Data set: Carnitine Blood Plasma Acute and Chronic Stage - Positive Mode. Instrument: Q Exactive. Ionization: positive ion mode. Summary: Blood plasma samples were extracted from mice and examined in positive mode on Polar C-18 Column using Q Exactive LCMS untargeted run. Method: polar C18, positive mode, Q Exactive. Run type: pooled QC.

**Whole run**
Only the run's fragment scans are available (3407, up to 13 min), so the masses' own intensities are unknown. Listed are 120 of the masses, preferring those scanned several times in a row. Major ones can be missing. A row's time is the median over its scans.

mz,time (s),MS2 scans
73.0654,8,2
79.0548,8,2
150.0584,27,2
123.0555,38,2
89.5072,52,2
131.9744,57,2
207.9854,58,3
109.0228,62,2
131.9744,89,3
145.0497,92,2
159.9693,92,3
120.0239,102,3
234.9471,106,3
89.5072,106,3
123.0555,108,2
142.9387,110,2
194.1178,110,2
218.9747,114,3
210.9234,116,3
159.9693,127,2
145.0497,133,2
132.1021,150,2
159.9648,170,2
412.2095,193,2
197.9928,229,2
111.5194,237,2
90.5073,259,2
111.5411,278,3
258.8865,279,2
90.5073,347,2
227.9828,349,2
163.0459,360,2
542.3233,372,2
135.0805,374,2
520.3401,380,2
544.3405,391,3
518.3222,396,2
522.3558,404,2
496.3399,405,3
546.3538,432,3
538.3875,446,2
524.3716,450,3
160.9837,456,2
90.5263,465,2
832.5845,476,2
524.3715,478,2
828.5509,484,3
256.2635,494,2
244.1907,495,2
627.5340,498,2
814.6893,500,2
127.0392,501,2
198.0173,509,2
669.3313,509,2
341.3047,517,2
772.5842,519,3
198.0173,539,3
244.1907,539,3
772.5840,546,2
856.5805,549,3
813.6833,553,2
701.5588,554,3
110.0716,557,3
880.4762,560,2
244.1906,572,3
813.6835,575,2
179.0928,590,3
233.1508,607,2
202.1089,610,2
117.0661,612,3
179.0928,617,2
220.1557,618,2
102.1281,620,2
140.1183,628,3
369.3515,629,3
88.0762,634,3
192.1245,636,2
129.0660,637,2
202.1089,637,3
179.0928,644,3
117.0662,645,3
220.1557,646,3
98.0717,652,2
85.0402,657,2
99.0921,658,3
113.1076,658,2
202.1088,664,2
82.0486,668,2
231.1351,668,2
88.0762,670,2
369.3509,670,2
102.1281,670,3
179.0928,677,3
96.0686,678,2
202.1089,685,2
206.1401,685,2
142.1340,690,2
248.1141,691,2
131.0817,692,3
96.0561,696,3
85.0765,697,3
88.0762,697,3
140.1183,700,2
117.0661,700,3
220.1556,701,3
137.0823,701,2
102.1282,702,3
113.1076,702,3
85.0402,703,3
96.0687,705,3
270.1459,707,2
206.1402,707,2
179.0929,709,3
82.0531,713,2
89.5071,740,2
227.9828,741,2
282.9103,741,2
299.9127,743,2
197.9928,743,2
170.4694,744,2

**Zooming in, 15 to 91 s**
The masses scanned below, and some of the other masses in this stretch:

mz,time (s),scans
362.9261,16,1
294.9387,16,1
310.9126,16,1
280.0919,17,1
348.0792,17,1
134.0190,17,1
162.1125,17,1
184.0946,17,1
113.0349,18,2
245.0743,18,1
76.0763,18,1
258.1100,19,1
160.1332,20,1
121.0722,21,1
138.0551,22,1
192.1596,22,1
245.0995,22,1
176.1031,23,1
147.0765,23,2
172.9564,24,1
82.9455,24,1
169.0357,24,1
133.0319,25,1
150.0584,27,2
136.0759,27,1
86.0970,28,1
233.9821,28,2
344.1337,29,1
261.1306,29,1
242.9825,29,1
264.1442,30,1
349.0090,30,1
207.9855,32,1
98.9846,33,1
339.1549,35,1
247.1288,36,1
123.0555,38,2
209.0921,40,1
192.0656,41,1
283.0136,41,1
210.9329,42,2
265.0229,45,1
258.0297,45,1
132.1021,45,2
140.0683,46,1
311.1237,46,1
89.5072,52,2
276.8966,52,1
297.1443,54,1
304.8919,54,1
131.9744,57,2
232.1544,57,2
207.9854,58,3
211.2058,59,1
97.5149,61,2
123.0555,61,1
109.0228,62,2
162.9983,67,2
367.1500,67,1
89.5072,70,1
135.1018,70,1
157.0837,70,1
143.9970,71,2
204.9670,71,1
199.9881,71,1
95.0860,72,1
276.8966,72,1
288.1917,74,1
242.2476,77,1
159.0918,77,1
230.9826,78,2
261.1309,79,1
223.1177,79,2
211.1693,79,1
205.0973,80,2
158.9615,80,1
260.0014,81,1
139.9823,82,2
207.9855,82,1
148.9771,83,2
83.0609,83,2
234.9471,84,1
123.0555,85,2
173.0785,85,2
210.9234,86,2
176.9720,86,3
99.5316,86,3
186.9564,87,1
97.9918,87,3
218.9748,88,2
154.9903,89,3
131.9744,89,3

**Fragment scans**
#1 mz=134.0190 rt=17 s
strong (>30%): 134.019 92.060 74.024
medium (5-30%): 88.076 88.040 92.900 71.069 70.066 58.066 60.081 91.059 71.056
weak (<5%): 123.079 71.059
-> No confident formula. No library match.

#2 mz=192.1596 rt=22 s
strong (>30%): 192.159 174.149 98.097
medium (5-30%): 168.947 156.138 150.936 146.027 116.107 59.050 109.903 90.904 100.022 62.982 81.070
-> [M+H]+ of C9H21NO3; best candidate, uncertain: Triisopropanolamine, CC(O)CN(CC(C)O)CC(C)O.
Fragment ions:
192.159 precursor
174.149 C9H20NO2+ loss of H2O
156.138 C9H18NO+ loss of 2 H2O
116.107 C6H14NO+ loss of C3H8O2
98.097 C6H12N+
81.070 C6H9+
59.050 C3H7O+
Candidates for C9H21NO3 [M+H]+, with the chance of each:
Triisopropanolamine, CC(O)CN(CC(C)O)CC(C)O, p=0.65
1-[2-hydroxypropan-2-yl(1-hydroxypropyl)amino]propan-1-ol, CCC(O)N(C(O)CC)C(C)(C)O, p=0.03
not listed, p=0.32

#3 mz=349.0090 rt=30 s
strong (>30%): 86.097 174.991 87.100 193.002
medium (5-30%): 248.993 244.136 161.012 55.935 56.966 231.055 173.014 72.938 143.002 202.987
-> Likely iron adduct ion: FeC8H13N4O8+. This scan alone may not settle the call.

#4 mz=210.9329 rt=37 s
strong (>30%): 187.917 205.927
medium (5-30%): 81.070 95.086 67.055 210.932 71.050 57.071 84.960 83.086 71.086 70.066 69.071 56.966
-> Likely iron adduct ion: FeC7H2NO2Na+. This scan alone may not settle the call.

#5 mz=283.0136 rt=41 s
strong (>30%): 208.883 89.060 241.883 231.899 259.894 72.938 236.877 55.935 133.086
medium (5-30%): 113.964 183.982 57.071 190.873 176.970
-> Likely inorganic or metal-containing ion.

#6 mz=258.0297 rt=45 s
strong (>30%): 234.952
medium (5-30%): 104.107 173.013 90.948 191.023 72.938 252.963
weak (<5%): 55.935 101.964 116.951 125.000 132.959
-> Likely inorganic or metal-containing ion.

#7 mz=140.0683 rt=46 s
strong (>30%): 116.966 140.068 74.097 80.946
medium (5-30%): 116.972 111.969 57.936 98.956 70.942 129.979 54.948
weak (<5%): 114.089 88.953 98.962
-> Likely inorganic or metal-containing ion. This scan alone may not settle the call.

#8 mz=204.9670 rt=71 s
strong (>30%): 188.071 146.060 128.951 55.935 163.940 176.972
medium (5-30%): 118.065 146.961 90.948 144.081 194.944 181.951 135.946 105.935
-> Likely inorganic or metal-containing ion.

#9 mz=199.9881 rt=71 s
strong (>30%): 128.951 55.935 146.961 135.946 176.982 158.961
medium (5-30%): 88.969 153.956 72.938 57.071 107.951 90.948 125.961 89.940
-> Likely inorganic or metal-containing ion.

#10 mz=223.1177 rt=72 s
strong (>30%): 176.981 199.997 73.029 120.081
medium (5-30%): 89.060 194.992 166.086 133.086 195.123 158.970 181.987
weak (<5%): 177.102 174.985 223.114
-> Low-mass fragments fit 120.081 C8H10N+, 89.060 C4H9O2+, 73.029 C3H5O2+. No confident formula. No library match.

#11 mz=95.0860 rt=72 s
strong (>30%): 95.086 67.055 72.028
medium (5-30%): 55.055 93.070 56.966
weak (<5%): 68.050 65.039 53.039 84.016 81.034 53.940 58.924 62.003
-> Ion formula probably C7H11+.
Fragment ions:
95.086 precursor
67.055 C5H7+ loss of C2H4
55.055 C4H7+ loss of C3H4

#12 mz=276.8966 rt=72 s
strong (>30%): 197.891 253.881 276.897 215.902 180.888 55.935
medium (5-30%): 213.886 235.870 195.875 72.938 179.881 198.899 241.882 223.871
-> Likely inorganic or metal-containing ion.

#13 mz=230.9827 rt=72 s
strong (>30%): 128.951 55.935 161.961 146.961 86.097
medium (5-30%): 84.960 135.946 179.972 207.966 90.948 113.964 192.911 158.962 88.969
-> Likely inorganic or metal-containing ion.

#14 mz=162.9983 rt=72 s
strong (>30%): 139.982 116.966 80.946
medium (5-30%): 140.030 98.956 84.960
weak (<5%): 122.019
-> Likely inorganic or metal-containing ion. This scan alone may not settle the call.

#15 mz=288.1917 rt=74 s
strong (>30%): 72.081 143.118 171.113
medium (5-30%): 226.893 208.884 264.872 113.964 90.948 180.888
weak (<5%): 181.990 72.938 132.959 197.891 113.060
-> C13H26N3O4+; most likely C13H25N3O4 as [M+H]+. No structure assigned. This ion alone may not settle the call.
Fragment ions:
171.113 C8H15N2O2+
143.118 C7H15N2O+
72.081 C4H10N+

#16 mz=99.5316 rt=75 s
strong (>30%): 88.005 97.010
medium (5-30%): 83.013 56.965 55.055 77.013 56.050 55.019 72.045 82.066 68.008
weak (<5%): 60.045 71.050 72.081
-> No confident formula. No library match.

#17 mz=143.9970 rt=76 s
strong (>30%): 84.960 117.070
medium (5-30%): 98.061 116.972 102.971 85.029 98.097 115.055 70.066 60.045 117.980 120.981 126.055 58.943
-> Likely inorganic or metal-containing ion. This scan alone may not settle the call.

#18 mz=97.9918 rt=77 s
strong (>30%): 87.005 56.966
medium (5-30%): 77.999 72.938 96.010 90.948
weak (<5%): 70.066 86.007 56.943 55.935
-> Likely inorganic or metal-containing ion.

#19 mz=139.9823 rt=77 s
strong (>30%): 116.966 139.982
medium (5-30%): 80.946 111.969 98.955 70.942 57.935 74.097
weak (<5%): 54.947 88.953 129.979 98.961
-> Likely inorganic or metal-containing ion.

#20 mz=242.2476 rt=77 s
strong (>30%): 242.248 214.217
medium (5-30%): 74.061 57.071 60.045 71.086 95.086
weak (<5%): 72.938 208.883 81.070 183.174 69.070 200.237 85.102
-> C15H32NO+; most likely C15H31NO as [M+H]+. No structure assigned.
Fragment ions:
242.248 precursor
214.217 C13H28NO+ loss of C2H4
200.237 C13H30N+ loss of C2H2O
183.174 C12H23O+ loss of C3H9N
95.086 C7H11+
85.102 C6H13+
81.070 C6H9+
74.061 C3H8NO+
71.086 C5H11+
69.070 C5H9+
60.045 C2H6NO+
57.071 C4H9+

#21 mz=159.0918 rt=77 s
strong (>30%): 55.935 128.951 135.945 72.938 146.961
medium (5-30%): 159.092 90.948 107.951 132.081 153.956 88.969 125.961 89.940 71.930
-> Likely inorganic or metal-containing ion.

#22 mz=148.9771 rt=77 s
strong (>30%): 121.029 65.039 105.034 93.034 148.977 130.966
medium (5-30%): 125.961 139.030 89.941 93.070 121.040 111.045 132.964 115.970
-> Neutral losses: H2O to 130.966. No confident formula. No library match.

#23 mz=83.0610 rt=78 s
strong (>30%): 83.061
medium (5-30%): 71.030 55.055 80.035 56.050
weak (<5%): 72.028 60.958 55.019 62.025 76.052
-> C4H7N2+; most likely C4H6N2 as [M+H]+. No structure assigned.

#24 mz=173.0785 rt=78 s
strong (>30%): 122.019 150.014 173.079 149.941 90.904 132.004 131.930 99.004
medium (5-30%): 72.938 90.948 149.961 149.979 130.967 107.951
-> The ion is C6H14NaO4+. This ion alone may not settle the call. Some main peaks are unassigned, so the spectrum may be mixed.

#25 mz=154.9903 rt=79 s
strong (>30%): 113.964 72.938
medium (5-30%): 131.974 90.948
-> Likely inorganic or metal-containing ion.

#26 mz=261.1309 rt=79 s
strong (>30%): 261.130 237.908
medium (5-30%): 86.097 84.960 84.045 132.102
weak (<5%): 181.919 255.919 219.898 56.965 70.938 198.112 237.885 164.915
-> Low-mass fragments fit 86.097 C5H12N+, 84.045 C4H6NO+. No confident formula. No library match.

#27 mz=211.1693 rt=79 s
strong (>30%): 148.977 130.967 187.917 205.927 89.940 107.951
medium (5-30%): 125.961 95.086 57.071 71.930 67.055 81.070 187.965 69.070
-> Ion formula probably C13H23O2+. Some main peaks are unassigned, so the spectrum may be mixed.

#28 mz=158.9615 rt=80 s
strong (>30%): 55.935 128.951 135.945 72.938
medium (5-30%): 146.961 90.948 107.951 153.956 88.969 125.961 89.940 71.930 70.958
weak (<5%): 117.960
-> Likely salt cluster ion.

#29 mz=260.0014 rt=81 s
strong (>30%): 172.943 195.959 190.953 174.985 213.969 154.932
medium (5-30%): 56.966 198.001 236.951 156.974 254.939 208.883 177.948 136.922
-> Likely inorganic or metal-containing ion.

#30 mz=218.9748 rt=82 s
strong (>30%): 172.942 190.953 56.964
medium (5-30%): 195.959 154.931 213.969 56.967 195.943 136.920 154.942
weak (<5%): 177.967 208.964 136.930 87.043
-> Likely inorganic or metal-containing ion.

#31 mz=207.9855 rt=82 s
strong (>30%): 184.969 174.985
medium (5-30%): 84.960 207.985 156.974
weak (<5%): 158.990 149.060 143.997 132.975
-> Likely inorganic or metal-containing ion.

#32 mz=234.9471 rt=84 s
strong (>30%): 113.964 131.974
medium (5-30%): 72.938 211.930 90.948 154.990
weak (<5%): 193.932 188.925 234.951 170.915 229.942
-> Likely inorganic or metal-containing ion.

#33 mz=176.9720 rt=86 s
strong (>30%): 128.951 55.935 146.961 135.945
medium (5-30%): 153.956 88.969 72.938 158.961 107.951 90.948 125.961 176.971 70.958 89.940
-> Likely inorganic or metal-containing ion.

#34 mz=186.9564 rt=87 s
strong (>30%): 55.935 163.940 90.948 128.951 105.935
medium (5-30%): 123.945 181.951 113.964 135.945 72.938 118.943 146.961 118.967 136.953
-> Likely inorganic or metal-containing ion.

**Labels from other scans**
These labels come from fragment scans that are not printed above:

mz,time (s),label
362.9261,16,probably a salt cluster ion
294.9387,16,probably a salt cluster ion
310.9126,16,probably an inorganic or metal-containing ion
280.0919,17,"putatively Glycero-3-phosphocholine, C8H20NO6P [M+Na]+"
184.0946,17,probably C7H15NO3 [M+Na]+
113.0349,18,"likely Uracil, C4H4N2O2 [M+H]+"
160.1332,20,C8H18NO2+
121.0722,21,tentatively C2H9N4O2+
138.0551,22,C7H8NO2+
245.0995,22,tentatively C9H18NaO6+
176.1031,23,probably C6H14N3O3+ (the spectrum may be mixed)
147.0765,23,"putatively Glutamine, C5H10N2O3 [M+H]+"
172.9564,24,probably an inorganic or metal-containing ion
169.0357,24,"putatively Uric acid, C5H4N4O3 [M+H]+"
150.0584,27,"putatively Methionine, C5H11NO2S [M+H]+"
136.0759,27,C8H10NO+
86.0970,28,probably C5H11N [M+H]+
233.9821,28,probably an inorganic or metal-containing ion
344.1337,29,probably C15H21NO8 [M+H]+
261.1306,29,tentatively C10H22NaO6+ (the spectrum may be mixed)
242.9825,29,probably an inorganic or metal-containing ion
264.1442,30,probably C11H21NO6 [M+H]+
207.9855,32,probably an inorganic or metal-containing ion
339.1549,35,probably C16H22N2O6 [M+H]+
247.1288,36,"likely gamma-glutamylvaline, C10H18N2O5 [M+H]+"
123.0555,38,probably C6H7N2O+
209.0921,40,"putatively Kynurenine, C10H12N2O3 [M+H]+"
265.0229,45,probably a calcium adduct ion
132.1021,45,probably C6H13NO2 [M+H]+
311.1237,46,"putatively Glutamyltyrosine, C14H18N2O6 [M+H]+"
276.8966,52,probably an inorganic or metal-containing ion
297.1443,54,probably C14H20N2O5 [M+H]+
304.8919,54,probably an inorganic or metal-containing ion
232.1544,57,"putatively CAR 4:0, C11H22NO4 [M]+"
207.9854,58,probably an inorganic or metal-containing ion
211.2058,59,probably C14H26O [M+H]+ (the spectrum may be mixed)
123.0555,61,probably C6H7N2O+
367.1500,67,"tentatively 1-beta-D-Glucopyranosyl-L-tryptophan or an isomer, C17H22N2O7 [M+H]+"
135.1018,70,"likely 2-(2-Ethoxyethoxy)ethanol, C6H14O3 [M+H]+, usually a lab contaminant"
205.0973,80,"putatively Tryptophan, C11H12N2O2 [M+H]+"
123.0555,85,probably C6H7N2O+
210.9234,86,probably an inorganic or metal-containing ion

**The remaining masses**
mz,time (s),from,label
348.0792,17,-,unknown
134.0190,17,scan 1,unknown
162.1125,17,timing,probably [M+H]+ of the molecule that gives 184.0946 (C7H15NO3)
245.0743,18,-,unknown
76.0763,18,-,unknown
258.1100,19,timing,probably [M+H]+ of the molecule that gives 280.0919 (putatively Glycero-3-phosphocholine)
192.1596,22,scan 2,"tentatively Triisopropanolamine, C9H21NO3 [M+H]+, usually a lab contaminant"
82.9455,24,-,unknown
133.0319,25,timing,probably [M+H-NH3]+ of the molecule that gives 150.0584 (putatively Methionine)
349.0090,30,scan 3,probably an iron adduct ion
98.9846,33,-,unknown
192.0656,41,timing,probably [M+H-NH3]+ of the molecule that gives 209.0921 (putatively Kynurenine)
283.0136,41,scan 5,probably an inorganic or metal-containing ion
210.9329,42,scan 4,probably an iron adduct ion
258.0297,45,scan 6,probably an inorganic or metal-containing ion
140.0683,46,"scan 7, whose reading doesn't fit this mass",unknown
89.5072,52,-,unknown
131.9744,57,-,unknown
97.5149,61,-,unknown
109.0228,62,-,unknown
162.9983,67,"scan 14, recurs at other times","probably an inorganic or metal-containing ion (perhaps background, or a peak's tail)"
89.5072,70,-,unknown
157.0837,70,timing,"probably [M+Na]+ of the molecule that gives 135.1018 (likely 2-(2-Ethoxyethoxy)ethanol), usually a lab contaminant"
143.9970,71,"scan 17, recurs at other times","probably an inorganic or metal-containing ion (perhaps background, or a peak's tail)"
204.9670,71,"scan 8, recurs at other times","probably an inorganic or metal-containing ion (perhaps background, or a peak's tail)"
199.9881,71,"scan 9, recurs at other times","probably an inorganic or metal-containing ion (perhaps background, or a peak's tail)"
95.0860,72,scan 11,tentatively C7H11+
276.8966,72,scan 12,probably an inorganic or metal-containing ion
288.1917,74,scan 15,probably C13H25N3O4 [M+H]+
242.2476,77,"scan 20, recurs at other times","probably C15H31NO [M+H]+ (perhaps background, or a peak's tail)"
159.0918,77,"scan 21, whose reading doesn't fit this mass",unknown
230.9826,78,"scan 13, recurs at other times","probably an inorganic or metal-containing ion (perhaps background, or a peak's tail)"
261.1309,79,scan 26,unknown
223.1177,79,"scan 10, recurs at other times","unknown (perhaps background, or a peak's tail)"
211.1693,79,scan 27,tentatively C13H23O2+ (the spectrum may be mixed)
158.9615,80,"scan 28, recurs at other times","probably a salt cluster ion (perhaps background, or a peak's tail)"
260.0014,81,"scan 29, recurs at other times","probably an inorganic or metal-containing ion (perhaps background, or a peak's tail)"
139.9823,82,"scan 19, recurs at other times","probably an inorganic or metal-containing ion (perhaps background, or a peak's tail)"
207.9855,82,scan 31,probably an inorganic or metal-containing ion
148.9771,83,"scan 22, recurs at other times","unknown (perhaps background, or a peak's tail)"
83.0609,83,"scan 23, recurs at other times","probably C4H6N2 [M+H]+ (perhaps background, or a peak's tail)"
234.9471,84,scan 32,probably an inorganic or metal-containing ion
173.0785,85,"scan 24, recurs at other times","probably C6H14NaO4+ (the spectrum may be mixed) (perhaps background, or a peak's tail)"
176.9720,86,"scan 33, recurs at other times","probably an inorganic or metal-containing ion (perhaps background, or a peak's tail)"
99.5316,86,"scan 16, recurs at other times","unknown (perhaps background, or a peak's tail)"
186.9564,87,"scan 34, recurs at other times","probably an inorganic or metal-containing ion (perhaps background, or a peak's tail)"
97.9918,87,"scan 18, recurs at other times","probably an inorganic or metal-containing ion (perhaps background, or a peak's tail)"
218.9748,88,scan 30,probably an inorganic or metal-containing ion
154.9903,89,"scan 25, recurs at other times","probably an inorganic or metal-containing ion (perhaps background, or a peak's tail)"
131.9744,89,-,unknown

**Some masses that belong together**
- At 17 s, 2 masses probably come from one molecule, putatively Glycero-3-phosphocholine (C8H20NO6P): 280.0919 [M+Na]+ and 258.1100 [M+H]+.
- At 17 s, 2 masses probably come from one molecule, C7H15NO3: 184.0946 [M+Na]+ and 162.1125 [M+H]+.
- At 27 s, 2 masses probably come from one molecule, putatively Methionine (C5H11NO2S): 150.0584 [M+H]+ and 133.0319 [M+H-NH3]+.
- At 40 s, 2 masses probably come from one molecule, putatively Kynurenine (C10H12N2O3): 209.0921 [M+H]+ and 192.0656 [M+H-NH3]+.
- At 70 s, 2 masses probably come from one molecule, likely 2-(2-Ethoxyethoxy)ethanol (C6H14O3), usually a lab contaminant: 135.1018 [M+H]+ and 157.0837 [M+Na]+.